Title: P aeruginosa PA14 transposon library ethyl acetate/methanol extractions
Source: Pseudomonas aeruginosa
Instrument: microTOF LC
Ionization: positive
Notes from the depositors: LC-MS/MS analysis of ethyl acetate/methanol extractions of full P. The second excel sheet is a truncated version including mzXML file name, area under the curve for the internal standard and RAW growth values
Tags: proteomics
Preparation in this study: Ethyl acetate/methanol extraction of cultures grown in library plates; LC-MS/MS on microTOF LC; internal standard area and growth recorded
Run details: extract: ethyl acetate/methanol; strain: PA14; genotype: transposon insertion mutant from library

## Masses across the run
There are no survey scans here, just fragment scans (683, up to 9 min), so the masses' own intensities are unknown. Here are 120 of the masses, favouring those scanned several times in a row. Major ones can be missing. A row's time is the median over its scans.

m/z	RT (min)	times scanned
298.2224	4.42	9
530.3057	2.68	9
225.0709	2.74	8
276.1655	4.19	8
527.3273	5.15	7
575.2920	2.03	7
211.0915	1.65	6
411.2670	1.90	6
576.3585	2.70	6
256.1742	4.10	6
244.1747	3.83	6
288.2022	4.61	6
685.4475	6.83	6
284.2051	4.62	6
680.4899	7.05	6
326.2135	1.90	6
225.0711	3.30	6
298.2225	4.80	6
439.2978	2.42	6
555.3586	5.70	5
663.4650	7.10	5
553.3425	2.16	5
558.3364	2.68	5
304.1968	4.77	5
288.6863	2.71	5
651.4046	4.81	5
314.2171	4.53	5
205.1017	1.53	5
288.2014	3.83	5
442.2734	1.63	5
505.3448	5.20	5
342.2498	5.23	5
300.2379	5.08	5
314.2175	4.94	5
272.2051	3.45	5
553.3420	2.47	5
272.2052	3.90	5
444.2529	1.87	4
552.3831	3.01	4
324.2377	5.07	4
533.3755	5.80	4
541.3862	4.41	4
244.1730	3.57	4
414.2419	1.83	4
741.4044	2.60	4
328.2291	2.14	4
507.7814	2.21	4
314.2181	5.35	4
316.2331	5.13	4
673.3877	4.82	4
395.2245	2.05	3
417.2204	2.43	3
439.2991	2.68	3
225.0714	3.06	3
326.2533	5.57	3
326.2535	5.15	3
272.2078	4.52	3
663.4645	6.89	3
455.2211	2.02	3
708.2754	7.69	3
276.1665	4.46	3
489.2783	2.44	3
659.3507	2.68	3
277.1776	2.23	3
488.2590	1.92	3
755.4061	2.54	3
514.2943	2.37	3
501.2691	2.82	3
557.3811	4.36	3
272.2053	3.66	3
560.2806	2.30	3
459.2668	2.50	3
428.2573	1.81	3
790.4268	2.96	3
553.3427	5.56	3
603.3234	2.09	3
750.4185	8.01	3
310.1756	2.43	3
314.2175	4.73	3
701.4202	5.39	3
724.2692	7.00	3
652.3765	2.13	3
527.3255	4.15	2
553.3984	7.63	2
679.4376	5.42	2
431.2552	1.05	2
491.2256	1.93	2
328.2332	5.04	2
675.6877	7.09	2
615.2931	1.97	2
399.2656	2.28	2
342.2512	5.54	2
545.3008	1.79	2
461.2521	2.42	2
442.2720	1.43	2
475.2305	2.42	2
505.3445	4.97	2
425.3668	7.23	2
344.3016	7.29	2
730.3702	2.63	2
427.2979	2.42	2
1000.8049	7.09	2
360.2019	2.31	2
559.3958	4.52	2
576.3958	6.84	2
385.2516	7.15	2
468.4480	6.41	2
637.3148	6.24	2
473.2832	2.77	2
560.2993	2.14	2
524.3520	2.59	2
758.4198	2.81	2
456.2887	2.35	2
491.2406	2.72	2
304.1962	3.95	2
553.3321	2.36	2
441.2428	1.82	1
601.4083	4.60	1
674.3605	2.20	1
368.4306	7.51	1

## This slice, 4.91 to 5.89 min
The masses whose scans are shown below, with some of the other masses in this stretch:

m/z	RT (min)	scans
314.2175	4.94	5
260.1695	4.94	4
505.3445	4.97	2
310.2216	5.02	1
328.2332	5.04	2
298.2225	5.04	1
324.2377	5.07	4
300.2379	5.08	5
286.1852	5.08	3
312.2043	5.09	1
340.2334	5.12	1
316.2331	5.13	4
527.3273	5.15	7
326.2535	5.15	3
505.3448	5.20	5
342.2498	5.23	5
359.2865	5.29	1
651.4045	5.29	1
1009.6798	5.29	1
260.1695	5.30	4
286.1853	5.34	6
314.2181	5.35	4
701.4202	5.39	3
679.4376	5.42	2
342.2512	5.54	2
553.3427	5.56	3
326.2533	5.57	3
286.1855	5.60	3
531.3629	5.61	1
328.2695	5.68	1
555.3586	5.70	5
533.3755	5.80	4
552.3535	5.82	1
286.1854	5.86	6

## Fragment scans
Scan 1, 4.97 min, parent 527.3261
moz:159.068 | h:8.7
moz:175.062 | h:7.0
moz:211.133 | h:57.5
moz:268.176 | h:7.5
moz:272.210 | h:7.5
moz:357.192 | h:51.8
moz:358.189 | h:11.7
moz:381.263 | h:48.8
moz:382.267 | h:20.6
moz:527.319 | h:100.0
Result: Tentatively Rha-C10-C10, CCCCCCCC(CC(=O)O)OC(=O)CC(CCCCCCC)OC1OC(C)C(O)C(O)C1O or a related isomer (C26H48O9, [M+Na]+). This scan alone may not settle the call.
Possible structures for C26H48O9 [M+Na]+ (probability): 46% Rha-C10-C10, CCCCCCCC(CC(=O)O)OC(=O)CC(CCCCCCC)OC1OC(C)C(O)C(O)C1O; 54% something else
Peak formulas, by exact mass: m/z 211.133 C12H19O3+; m/z 527.319 C26H48NaO9+ (precursor)

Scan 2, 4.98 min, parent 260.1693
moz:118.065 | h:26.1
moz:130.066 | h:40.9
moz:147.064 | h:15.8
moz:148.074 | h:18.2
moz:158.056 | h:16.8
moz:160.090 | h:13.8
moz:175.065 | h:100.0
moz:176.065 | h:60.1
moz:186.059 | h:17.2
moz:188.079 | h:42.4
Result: Reads as calcium adduct ion (CaC15H26N+). This scan alone may not settle the call.

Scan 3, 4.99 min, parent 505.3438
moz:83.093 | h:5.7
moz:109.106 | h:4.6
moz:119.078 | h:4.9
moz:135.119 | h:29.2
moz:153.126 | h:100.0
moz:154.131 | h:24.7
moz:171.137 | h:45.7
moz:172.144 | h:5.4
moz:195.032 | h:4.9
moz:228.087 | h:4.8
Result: Likely Rha-C10-C10, CCCCCCCC(CC(=O)O)OC(=O)CC(CCCCCCC)OC1OC(C)C(O)C(O)C1O or a close isomer (C26H48O9, [M+H]+). Class: Fatty Acyls.
Peak formulas, by exact mass: m/z 135.119 C10H15+; m/z 153.126 C10H17O+; m/z 171.137 C10H19O2+

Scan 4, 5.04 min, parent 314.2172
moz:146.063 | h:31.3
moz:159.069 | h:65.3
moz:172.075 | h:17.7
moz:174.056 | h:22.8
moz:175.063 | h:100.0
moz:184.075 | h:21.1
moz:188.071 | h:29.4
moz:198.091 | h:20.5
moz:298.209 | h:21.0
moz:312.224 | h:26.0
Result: Best ion formula, uncertain: C20H28NO2+.
Possible structures for C20H27NO2 [M+H]+ (probability): 7% 1-hydroxy-2-[(Z)-undec-4-enyl]quinolin-4-one, CCCCCCC=CCCCc1cc(=O)c2ccccc2n1O; 5% 1-methoxy-3-methyl-2-[(E)-non-2-enyl]quinolin-4-one, CCCCCCC=CCc1c(C)c(=O)c2ccccc2n1OC; 88% something else
Peak formulas, by exact mass: m/z 172.075 C11H10NO+; m/z 174.056 C10H8NO2+; m/z 184.075 C12H10NO+; m/z 188.071 C11H10NO2+; m/z 198.091 C13H12NO+

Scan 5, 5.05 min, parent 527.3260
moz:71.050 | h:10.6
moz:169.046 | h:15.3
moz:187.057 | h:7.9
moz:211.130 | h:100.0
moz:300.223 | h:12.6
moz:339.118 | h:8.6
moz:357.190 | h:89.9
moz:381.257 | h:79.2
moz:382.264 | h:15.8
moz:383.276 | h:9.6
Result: Likely Rha-C10-C10, CCCCCCCC(CC(=O)O)OC(=O)CC(CCCCCCC)OC1OC(C)C(O)C(O)C1O or a close isomer (C26H48O9, [M+Na]+). Class: Fatty Acyls.
Peak formulas, by exact mass: m/z 71.050 C4H7O+; m/z 169.046 C6H10NaO4+; m/z 187.057 C6H12NaO5+; m/z 381.257 C20H38NaO5+

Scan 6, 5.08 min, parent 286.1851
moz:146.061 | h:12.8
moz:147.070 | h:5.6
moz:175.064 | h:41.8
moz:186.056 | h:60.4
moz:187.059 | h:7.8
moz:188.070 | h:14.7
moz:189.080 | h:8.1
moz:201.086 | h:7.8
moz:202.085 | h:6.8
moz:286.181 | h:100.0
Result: Reads as calcium adduct ion (CaC15H29NNa+).

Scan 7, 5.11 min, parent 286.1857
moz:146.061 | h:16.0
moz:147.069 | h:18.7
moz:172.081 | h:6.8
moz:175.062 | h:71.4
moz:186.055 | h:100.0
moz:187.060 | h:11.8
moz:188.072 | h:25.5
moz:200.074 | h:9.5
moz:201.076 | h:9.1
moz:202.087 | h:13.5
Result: Reads as calcium adduct ion (CaC15H29NNa+).

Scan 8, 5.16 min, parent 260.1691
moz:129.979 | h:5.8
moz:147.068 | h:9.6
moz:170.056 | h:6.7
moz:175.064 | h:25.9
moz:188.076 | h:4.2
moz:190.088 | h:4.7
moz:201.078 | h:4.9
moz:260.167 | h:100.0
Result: Tentatively 2-heptyl-3-hydroxy-4(1H)-Quinolone, CCCCCCCc1nc2ccccc2c(O)c1O or a related isomer (C16H21NO2, [M+H]+).
Possible structures for C16H21NO2 [M+H]+ (probability): 17% 2-heptyl-3-hydroxy-4(1H)-Quinolone, CCCCCCCc1nc2ccccc2c(O)c1O; 83% something else
Peak formulas, by exact mass: m/z 190.088 C11H12NO2+ loss of C5H10; m/z 260.167 C16H22NO2+ (precursor)

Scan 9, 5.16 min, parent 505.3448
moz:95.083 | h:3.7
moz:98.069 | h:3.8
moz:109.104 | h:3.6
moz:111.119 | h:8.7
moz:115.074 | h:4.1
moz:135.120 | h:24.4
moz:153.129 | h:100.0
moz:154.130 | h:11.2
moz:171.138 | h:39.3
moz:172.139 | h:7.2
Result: Comes out with scan 5, and together they fit one molecule, C26H48O9, as [M+Na]+ there and [M+H]+ here. Likely Rha-C10-C10, CCCCCCCC(CC(=O)O)OC(=O)CC(CCCCCCC)OC1OC(C)C(O)C(O)C1O or a close isomer (C26H48O9, [M+H]+). Class: Fatty Acyls.
Peak formulas, by exact mass: m/z 111.119 C8H15+; m/z 115.074 C6H11O2+; m/z 153.129 C10H17O+; m/z 171.138 C10H19O2+

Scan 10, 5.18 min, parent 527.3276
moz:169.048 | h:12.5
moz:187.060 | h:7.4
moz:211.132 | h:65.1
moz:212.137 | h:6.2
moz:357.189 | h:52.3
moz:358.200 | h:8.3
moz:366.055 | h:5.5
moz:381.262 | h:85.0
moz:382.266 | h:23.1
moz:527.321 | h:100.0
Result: Likely Rha-C10-C10, CCCCCCCC(CC(=O)O)OC(=O)CC(CCCCCCC)OC1OC(C)C(O)C(O)C1O or a close isomer (C26H48O9, [M+Na]+). Class: Fatty Acyls.
Peak formulas, by exact mass: m/z 381.262 C20H38NaO5+; m/z 527.321 C26H48NaO9+ (precursor)

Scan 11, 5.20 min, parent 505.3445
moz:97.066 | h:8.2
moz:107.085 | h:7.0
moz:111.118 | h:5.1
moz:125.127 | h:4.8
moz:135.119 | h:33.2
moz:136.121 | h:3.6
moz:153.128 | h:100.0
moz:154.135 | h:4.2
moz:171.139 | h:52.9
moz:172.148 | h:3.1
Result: Elutes with scan 5, and together they fit one molecule, C26H48O9, as [M+Na]+ there and [M+H]+ here. Likely Rha-C10-C10, CCCCCCCC(CC(=O)O)OC(=O)CC(CCCCCCC)OC1OC(C)C(O)C(O)C1O or a close isomer (C26H48O9, [M+H]+). Class: Fatty Acyls.
Peak formulas, by exact mass: m/z 97.066 C6H9O+; m/z 107.085 C8H11+; m/z 111.118 C8H15+; m/z 153.128 C10H17O+; m/z 171.139 C10H19O2+

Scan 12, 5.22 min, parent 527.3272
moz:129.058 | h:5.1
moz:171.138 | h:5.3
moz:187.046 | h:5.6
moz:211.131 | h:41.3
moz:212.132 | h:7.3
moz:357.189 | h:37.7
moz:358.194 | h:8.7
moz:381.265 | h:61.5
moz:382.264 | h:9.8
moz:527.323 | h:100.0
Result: Likely Rha-C10-C10, CCCCCCCC(CC(=O)O)OC(=O)CC(CCCCCCC)OC1OC(C)C(O)C(O)C1O or a close isomer (C26H48O9, [M+Na]+). Class: Fatty Acyls.
Peak formulas, by exact mass: m/z 171.138 C10H19O2+; m/z 187.046 C4H11O8+; m/z 527.323 C26H48NaO9+ (precursor)

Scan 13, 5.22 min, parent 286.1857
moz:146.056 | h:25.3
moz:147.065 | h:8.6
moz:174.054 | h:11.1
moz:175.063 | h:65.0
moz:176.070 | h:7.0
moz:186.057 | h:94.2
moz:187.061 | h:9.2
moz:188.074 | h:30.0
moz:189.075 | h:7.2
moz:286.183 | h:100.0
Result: Reads as calcium adduct ion (CaC15H29NNa+).

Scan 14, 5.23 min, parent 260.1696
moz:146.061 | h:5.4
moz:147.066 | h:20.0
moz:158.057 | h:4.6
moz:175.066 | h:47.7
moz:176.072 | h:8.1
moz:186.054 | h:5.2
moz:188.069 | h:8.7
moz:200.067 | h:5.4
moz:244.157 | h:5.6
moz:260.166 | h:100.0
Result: Reads as calcium adduct ion (CaC15H26N+). This scan alone may not settle the call.

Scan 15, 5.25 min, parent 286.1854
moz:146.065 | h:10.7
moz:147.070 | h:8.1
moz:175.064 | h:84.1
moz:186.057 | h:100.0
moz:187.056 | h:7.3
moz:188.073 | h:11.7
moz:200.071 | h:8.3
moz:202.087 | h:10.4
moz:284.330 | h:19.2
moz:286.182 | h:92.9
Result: Reads as calcium adduct ion (CaC17H28N+).

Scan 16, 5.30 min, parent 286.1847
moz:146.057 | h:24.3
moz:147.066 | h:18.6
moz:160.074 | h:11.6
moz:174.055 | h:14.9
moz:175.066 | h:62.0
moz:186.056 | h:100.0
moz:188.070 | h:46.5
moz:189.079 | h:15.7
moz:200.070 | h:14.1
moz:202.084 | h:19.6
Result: Reads as calcium adduct ion (CaC15H29NNa+).

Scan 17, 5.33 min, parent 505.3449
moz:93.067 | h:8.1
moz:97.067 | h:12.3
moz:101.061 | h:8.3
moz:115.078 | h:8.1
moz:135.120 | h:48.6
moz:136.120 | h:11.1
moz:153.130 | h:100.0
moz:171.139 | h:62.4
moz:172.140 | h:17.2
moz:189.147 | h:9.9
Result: This mass peaks at the same time as that of scan 5, and the two masses fit one molecule, C26H48O9, as [M+Na]+ there and [M+H]+ here. Likely Rha-C10-C10, CCCCCCCC(CC(=O)O)OC(=O)CC(CCCCCCC)OC1OC(C)C(O)C(O)C1O or a close isomer (C26H48O9, [M+H]+). Much of the strong signal is not assigned to this ion.

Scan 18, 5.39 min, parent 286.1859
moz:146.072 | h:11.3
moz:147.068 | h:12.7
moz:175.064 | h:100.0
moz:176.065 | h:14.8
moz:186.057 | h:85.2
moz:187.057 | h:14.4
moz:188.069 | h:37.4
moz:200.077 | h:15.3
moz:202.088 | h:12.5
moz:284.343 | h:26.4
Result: Reads as calcium adduct ion (CaC17H28N+).

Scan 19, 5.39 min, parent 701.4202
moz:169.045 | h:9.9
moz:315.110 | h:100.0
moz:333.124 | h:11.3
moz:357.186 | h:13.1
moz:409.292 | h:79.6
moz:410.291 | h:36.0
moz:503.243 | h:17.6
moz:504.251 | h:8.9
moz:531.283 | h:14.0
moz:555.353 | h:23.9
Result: Tentatively CCCCCCCCCC(CC(=O)O)OC(=O)CC(CCCCCCC)OC1OC(C)C(O)C(O)C1OC1OC(C)C(O)C(O)C1O or a related isomer (C34H62O13, [M+Na]+). Class: Fatty Acyls.
Possible structures for C34H62O13 [M+Na]+ (probability): 38% CCCCCCCCCC(CC(=O)O)OC(=O)CC(CCCCCCC)OC1OC(C)C(O)C(O)C1OC1OC(C)C(O)C(O)C1O; 62% something else
Peak formulas, by exact mass: m/z 169.045 C6H10NaO4+; m/z 315.110 C14H19O8+

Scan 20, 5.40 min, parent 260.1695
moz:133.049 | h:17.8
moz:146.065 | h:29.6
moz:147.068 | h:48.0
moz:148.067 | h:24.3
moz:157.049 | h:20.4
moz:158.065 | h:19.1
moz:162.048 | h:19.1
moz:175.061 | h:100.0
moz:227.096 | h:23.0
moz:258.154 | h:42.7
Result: Reads as calcium adduct ion (CaC15H26N+). This scan alone may not settle the call.

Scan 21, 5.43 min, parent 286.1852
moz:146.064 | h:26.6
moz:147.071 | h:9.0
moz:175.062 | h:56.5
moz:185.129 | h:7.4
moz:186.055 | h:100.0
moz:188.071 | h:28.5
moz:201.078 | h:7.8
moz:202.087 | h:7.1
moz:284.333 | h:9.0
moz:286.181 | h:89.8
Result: Reads as calcium adduct ion (CaC15H29NNa+).

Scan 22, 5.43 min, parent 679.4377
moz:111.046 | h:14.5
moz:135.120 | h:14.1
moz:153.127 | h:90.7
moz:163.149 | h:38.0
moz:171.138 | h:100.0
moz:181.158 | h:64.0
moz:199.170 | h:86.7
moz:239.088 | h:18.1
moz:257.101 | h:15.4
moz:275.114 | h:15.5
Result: Comes out with scan 19, and together they fit one molecule, C34H62O13, as [M+Na]+ there and [M+H]+ here. Tentatively CCCCCCCCCC(CC(=O)O)OC(=O)CC(CCCCCCC)OC1OC(C)C(O)C(O)C1OC1OC(C)C(O)C(O)C1O or a related isomer (C34H62O13, [M+H]+). Class: Fatty Acyls.
Possible structures for C34H62O13 [M+H]+ (probability): 16% CCCCCCCCCC(CC(=O)O)OC(=O)CC(CCCCCCC)OC1OC(C)C(O)C(O)C1OC1OC(C)C(O)C(O)C1O; 14% CCCCCCCCCC(CC(=O)OC(CCCCCCC)CC(=O)O)OC1OC(C)C(O)C(O)C1OC1OC(C)C(O)C(O)C1O; 4% CCCCCCCCCC(CC(=O)O)OC(=O)CC(CCCCCCC)OC1OC(C)C(O)C(OC2OC(C)C(O)C(O)C2O)C1O; 66% something else
Peak formulas, by exact mass: m/z 153.127 C10H17O+; m/z 163.149 C12H19+; m/z 171.138 C10H19O2+; m/z 181.158 C12H21O+; m/z 199.170 C12H23O2+; m/z 257.101 C12H17O6+; m/z 275.114 C12H19O7+

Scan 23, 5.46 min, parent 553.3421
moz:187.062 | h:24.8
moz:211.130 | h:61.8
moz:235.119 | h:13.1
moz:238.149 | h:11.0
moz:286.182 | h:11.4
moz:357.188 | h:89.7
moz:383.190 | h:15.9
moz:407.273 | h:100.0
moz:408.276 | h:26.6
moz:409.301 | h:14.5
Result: C28H50NaO9+; most likely C28H50O9 as [M+Na]+. No structure assigned. Class: Fatty Acyls. This scan alone may not settle the call.
Possible structures for C28H50O9 [M+Na]+ (probability): 16% CCCCCCC=CCC(CC(=O)OC(CCCCCCC)CC(=O)O)OC1OC(C)C(O)C(O)C1O; 5% CCCCCCCC=CC(CC(=O)O)OC(=O)CC(CCCCCCC)OC1OC(C)C(O)C(O)C1O (in silico); 79% something else
Peak formulas, by exact mass: m/z 187.062 C8H11O5+; m/z 211.130 C10H20NaO3+; m/z 235.119 C10H19O6+; m/z 407.273 C22H40NaO5+

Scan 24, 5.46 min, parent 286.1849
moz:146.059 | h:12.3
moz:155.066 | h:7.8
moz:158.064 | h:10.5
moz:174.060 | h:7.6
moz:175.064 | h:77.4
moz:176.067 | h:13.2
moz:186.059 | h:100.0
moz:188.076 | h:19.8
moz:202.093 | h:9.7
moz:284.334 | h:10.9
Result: Reads as calcium adduct ion (CaC15H29NNa+). This scan alone may not settle the call.

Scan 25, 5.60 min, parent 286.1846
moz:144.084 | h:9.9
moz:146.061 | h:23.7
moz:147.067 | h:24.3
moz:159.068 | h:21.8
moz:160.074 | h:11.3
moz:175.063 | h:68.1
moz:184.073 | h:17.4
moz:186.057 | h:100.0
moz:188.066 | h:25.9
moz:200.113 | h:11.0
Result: Reads as calcium adduct ion (CaC15H29NNa+). This scan alone may not settle the call.

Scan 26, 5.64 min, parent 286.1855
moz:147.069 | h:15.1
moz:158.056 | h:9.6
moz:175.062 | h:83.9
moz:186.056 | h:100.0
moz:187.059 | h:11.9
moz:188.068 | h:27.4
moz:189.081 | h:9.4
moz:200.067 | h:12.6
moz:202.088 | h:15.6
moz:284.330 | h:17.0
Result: Reads as calcium adduct ion (CaC15H29NNa+).

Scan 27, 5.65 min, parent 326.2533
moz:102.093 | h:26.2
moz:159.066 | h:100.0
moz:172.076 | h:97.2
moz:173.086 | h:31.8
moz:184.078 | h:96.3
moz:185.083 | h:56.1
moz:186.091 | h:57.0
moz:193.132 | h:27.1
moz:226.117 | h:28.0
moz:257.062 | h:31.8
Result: Best ion formula, uncertain: C22H32NO+.
Peak formulas, by exact mass: m/z 102.093 C5H12NO+; m/z 172.076 C11H10NO+; m/z 184.078 C12H10NO+; m/z 186.091 C12H12NO+

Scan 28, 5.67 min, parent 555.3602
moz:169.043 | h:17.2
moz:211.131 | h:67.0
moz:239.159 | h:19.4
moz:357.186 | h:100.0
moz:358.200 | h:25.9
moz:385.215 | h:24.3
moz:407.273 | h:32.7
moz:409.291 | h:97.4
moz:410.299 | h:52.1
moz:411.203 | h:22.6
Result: Tentatively CCCCCCCCCC(CC(=O)O)OC(=O)CC(CCCCCCC)OC1OC(C)C(O)C(O)C1O or a related isomer (C28H52O9, [M+Na]+).
Possible structures for C28H52O9 [M+Na]+ (probability): 41% CCCCCCCCCC(CC(=O)O)OC(=O)CC(CCCCCCC)OC1OC(C)C(O)C(O)C1O; 14% CCCCCCCCCC(CC(=O)OC(CCCCCCC)CC(=O)O)OC1OC(C)C(O)C(O)C1O; 45% something else
Peak formulas, by exact mass: m/z 357.186 C16H30NaO7+; m/z 385.215 C18H34NaO7+; m/z 407.273 C22H40NaO5+; m/z 409.291 C22H42NaO5+; m/z 411.203 C19H32NaO8+

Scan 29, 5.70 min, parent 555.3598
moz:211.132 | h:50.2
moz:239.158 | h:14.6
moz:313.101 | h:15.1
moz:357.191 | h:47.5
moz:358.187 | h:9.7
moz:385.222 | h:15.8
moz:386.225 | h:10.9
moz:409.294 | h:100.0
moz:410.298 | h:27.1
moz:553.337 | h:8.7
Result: Tentatively CCCCCCCCCC(CC(=O)O)OC(=O)CC(CCCCCCC)OC1OC(C)C(O)C(O)C1O or a related isomer (C28H52O9, [M+Na]+).
Possible structures for C28H52O9 [M+Na]+ (probability): 41% CCCCCCCCCC(CC(=O)O)OC(=O)CC(CCCCCCC)OC1OC(C)C(O)C(O)C1O; 14% CCCCCCCCCC(CC(=O)OC(CCCCCCC)CC(=O)O)OC1OC(C)C(O)C(O)C1O; 45% something else

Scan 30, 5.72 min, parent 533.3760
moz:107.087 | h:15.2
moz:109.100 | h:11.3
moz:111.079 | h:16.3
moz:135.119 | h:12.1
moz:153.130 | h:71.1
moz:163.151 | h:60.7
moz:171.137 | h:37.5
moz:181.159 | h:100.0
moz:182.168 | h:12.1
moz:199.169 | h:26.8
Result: Tentatively CCCCCCCCCC(CC(=O)OC(CCCCCCC)CC(=O)O)OC1OC(C)C(O)C(O)C1O or a related isomer (C28H52O9, [M+H]+).
Possible structures for C28H52O9 [M+H]+ (probability): 26% CCCCCCCCCC(CC(=O)OC(CCCCCCC)CC(=O)O)OC1OC(C)C(O)C(O)C1O; 18% CCCCCCCCCC(CC(=O)O)OC(=O)CC(CCCCCCC)OC1OC(C)C(O)C(O)C1O; 56% something else
Peak formulas, by exact mass: m/z 107.087 C8H11+; m/z 109.100 C8H13+; m/z 111.079 C7H11O+; m/z 171.137 C10H19O2+; m/z 181.159 C12H21O+; m/z 199.169 C12H23O2+

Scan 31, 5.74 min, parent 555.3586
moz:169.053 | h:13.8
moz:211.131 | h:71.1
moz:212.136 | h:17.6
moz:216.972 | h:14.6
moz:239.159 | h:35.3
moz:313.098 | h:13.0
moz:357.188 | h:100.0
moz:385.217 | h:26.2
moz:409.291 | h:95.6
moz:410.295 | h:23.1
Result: Tentatively CCCCCCCCCC(CC(=O)O)OC(=O)CC(CCCCCCC)OC1OC(C)C(O)C(O)C1O or a related isomer (C28H52O9, [M+Na]+). Class: Fatty Acyls.
Possible structures for C28H52O9 [M+Na]+ (probability): 41% CCCCCCCCCC(CC(=O)O)OC(=O)CC(CCCCCCC)OC1OC(C)C(O)C(O)C1O; 14% CCCCCCCCCC(CC(=O)OC(CCCCCCC)CC(=O)O)OC1OC(C)C(O)C(O)C1O; 45% something else
Peak formulas, by exact mass: m/z 409.291 C22H42NaO5+

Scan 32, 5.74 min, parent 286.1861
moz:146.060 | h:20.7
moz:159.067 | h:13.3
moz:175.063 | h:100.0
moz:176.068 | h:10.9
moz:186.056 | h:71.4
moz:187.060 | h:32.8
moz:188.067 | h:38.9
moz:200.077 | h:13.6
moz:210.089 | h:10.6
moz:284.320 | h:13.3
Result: Reads as calcium adduct ion (CaC17H28N+). This scan alone may not settle the call.

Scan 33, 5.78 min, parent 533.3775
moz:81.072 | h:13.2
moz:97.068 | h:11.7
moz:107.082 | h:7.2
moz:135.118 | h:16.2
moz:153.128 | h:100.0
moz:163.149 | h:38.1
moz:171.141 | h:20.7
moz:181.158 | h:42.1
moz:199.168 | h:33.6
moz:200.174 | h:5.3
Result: Tentatively CCCCCCCCCC(CC(=O)OC(CCCCCCC)CC(=O)O)OC1OC(C)C(O)C(O)C1O or a related isomer (C28H52O9, [M+H]+). Class: Fatty Acyls.
Possible structures for C28H52O9 [M+H]+ (probability): 26% CCCCCCCCCC(CC(=O)OC(CCCCCCC)CC(=O)O)OC1OC(C)C(O)C(O)C1O; 18% CCCCCCCCCC(CC(=O)O)OC(=O)CC(CCCCCCC)OC1OC(C)C(O)C(O)C1O; 56% something else
Peak formulas, by exact mass: m/z 135.118 C10H15+; m/z 153.128 C10H17O+; m/z 163.149 C12H19+; m/z 181.158 C12H21O+; m/z 199.168 C12H23O2+

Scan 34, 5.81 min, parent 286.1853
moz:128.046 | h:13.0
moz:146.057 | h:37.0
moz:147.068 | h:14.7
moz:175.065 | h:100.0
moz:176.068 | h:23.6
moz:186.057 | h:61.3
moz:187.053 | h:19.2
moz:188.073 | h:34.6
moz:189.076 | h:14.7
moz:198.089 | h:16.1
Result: Reads as calcium adduct ion (CaC15H29NNa+).

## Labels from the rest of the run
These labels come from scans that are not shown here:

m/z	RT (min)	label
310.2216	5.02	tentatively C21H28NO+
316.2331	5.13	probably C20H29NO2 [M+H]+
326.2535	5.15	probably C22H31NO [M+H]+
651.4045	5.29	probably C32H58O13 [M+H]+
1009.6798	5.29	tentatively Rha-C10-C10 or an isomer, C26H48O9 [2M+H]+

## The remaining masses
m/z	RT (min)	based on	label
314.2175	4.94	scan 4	tentatively C20H28NO2+
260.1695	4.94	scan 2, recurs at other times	probably a calcium adduct ion (perhaps background, or a peak's tail)
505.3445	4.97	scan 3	likely Rha-C10-C10 or an isomer, C26H48O9 [M+H]+
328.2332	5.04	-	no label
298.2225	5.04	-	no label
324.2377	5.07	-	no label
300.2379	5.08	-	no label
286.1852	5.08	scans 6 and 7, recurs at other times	probably a calcium adduct ion (perhaps background, or a peak's tail)
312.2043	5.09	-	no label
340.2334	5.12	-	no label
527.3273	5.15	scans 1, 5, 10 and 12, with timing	probably [M+Na]+ of the molecule that gives 505.3448 (likely Rha-C10-C10 or an isomer)
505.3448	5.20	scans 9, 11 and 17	likely Rha-C10-C10 or an isomer, C26H48O9 [M+H]+
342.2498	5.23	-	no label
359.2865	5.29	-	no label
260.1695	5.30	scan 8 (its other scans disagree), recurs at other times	tentatively 2-heptyl-3-hydroxy-4(1H)-Quinolone or an isomer, C16H21NO2 [M+H]+ (perhaps background, or a peak's tail)
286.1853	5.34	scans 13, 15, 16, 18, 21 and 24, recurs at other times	probably a calcium adduct ion (perhaps background, or a peak's tail)
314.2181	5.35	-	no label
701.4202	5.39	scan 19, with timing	probably [M+Na]+ of the molecule that gives 679.4376 (C34H62O13)
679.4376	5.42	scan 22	tentatively CCCCCCCCCC(CC(=O)O)OC(=O)CC(CCCCCCC)OC1OC(C)C(O)C(O)C1OC1OC(C)C(O)C(O)C1O or an isomer, C34H62O13 [M+H]+
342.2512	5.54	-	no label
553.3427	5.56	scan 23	probably C28H50O9 [M+Na]+
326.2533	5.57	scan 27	tentatively C22H32NO+
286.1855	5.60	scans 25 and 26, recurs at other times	probably a calcium adduct ion (perhaps background, or a peak's tail)
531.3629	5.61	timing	probably [M+H]+ of the molecule that gives 553.3427 (C28H50O9)
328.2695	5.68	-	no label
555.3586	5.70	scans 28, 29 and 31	tentatively CCCCCCCCCC(CC(=O)O)OC(=O)CC(CCCCCCC)OC1OC(C)C(O)C(O)C1O or an isomer, C28H52O9 [M+Na]+
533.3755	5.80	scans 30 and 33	tentatively CCCCCCCCCC(CC(=O)OC(CCCCCCC)CC(=O)O)OC1OC(C)C(O)C(O)C1O or an isomer, C28H52O9 [M+H]+
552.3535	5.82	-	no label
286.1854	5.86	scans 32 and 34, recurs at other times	probably a calcium adduct ion (perhaps background, or a peak's tail)

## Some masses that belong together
- At 5.20 min, 2 masses probably come from one molecule, likely Rha-C10-C10 or an isomer (C26H48O9): 505.3448 [M+H]+ and 527.3273 [M+Na]+.
- At 5.42 min, 2 masses probably come from one molecule, tentatively CCCCCCCCCC(CC(=O)O)OC(=O)CC(CCCCCCC)OC1OC(C)C(O)C(O)C1OC1OC(C)C(O)C(O)C1O or an isomer (C34H62O13): 679.4376 [M+H]+ and 701.4202 [M+Na]+.
- At 5.56 min, 2 masses probably come from one molecule, C28H50O9: 553.3427 [M+Na]+ and 531.3629 [M+H]+.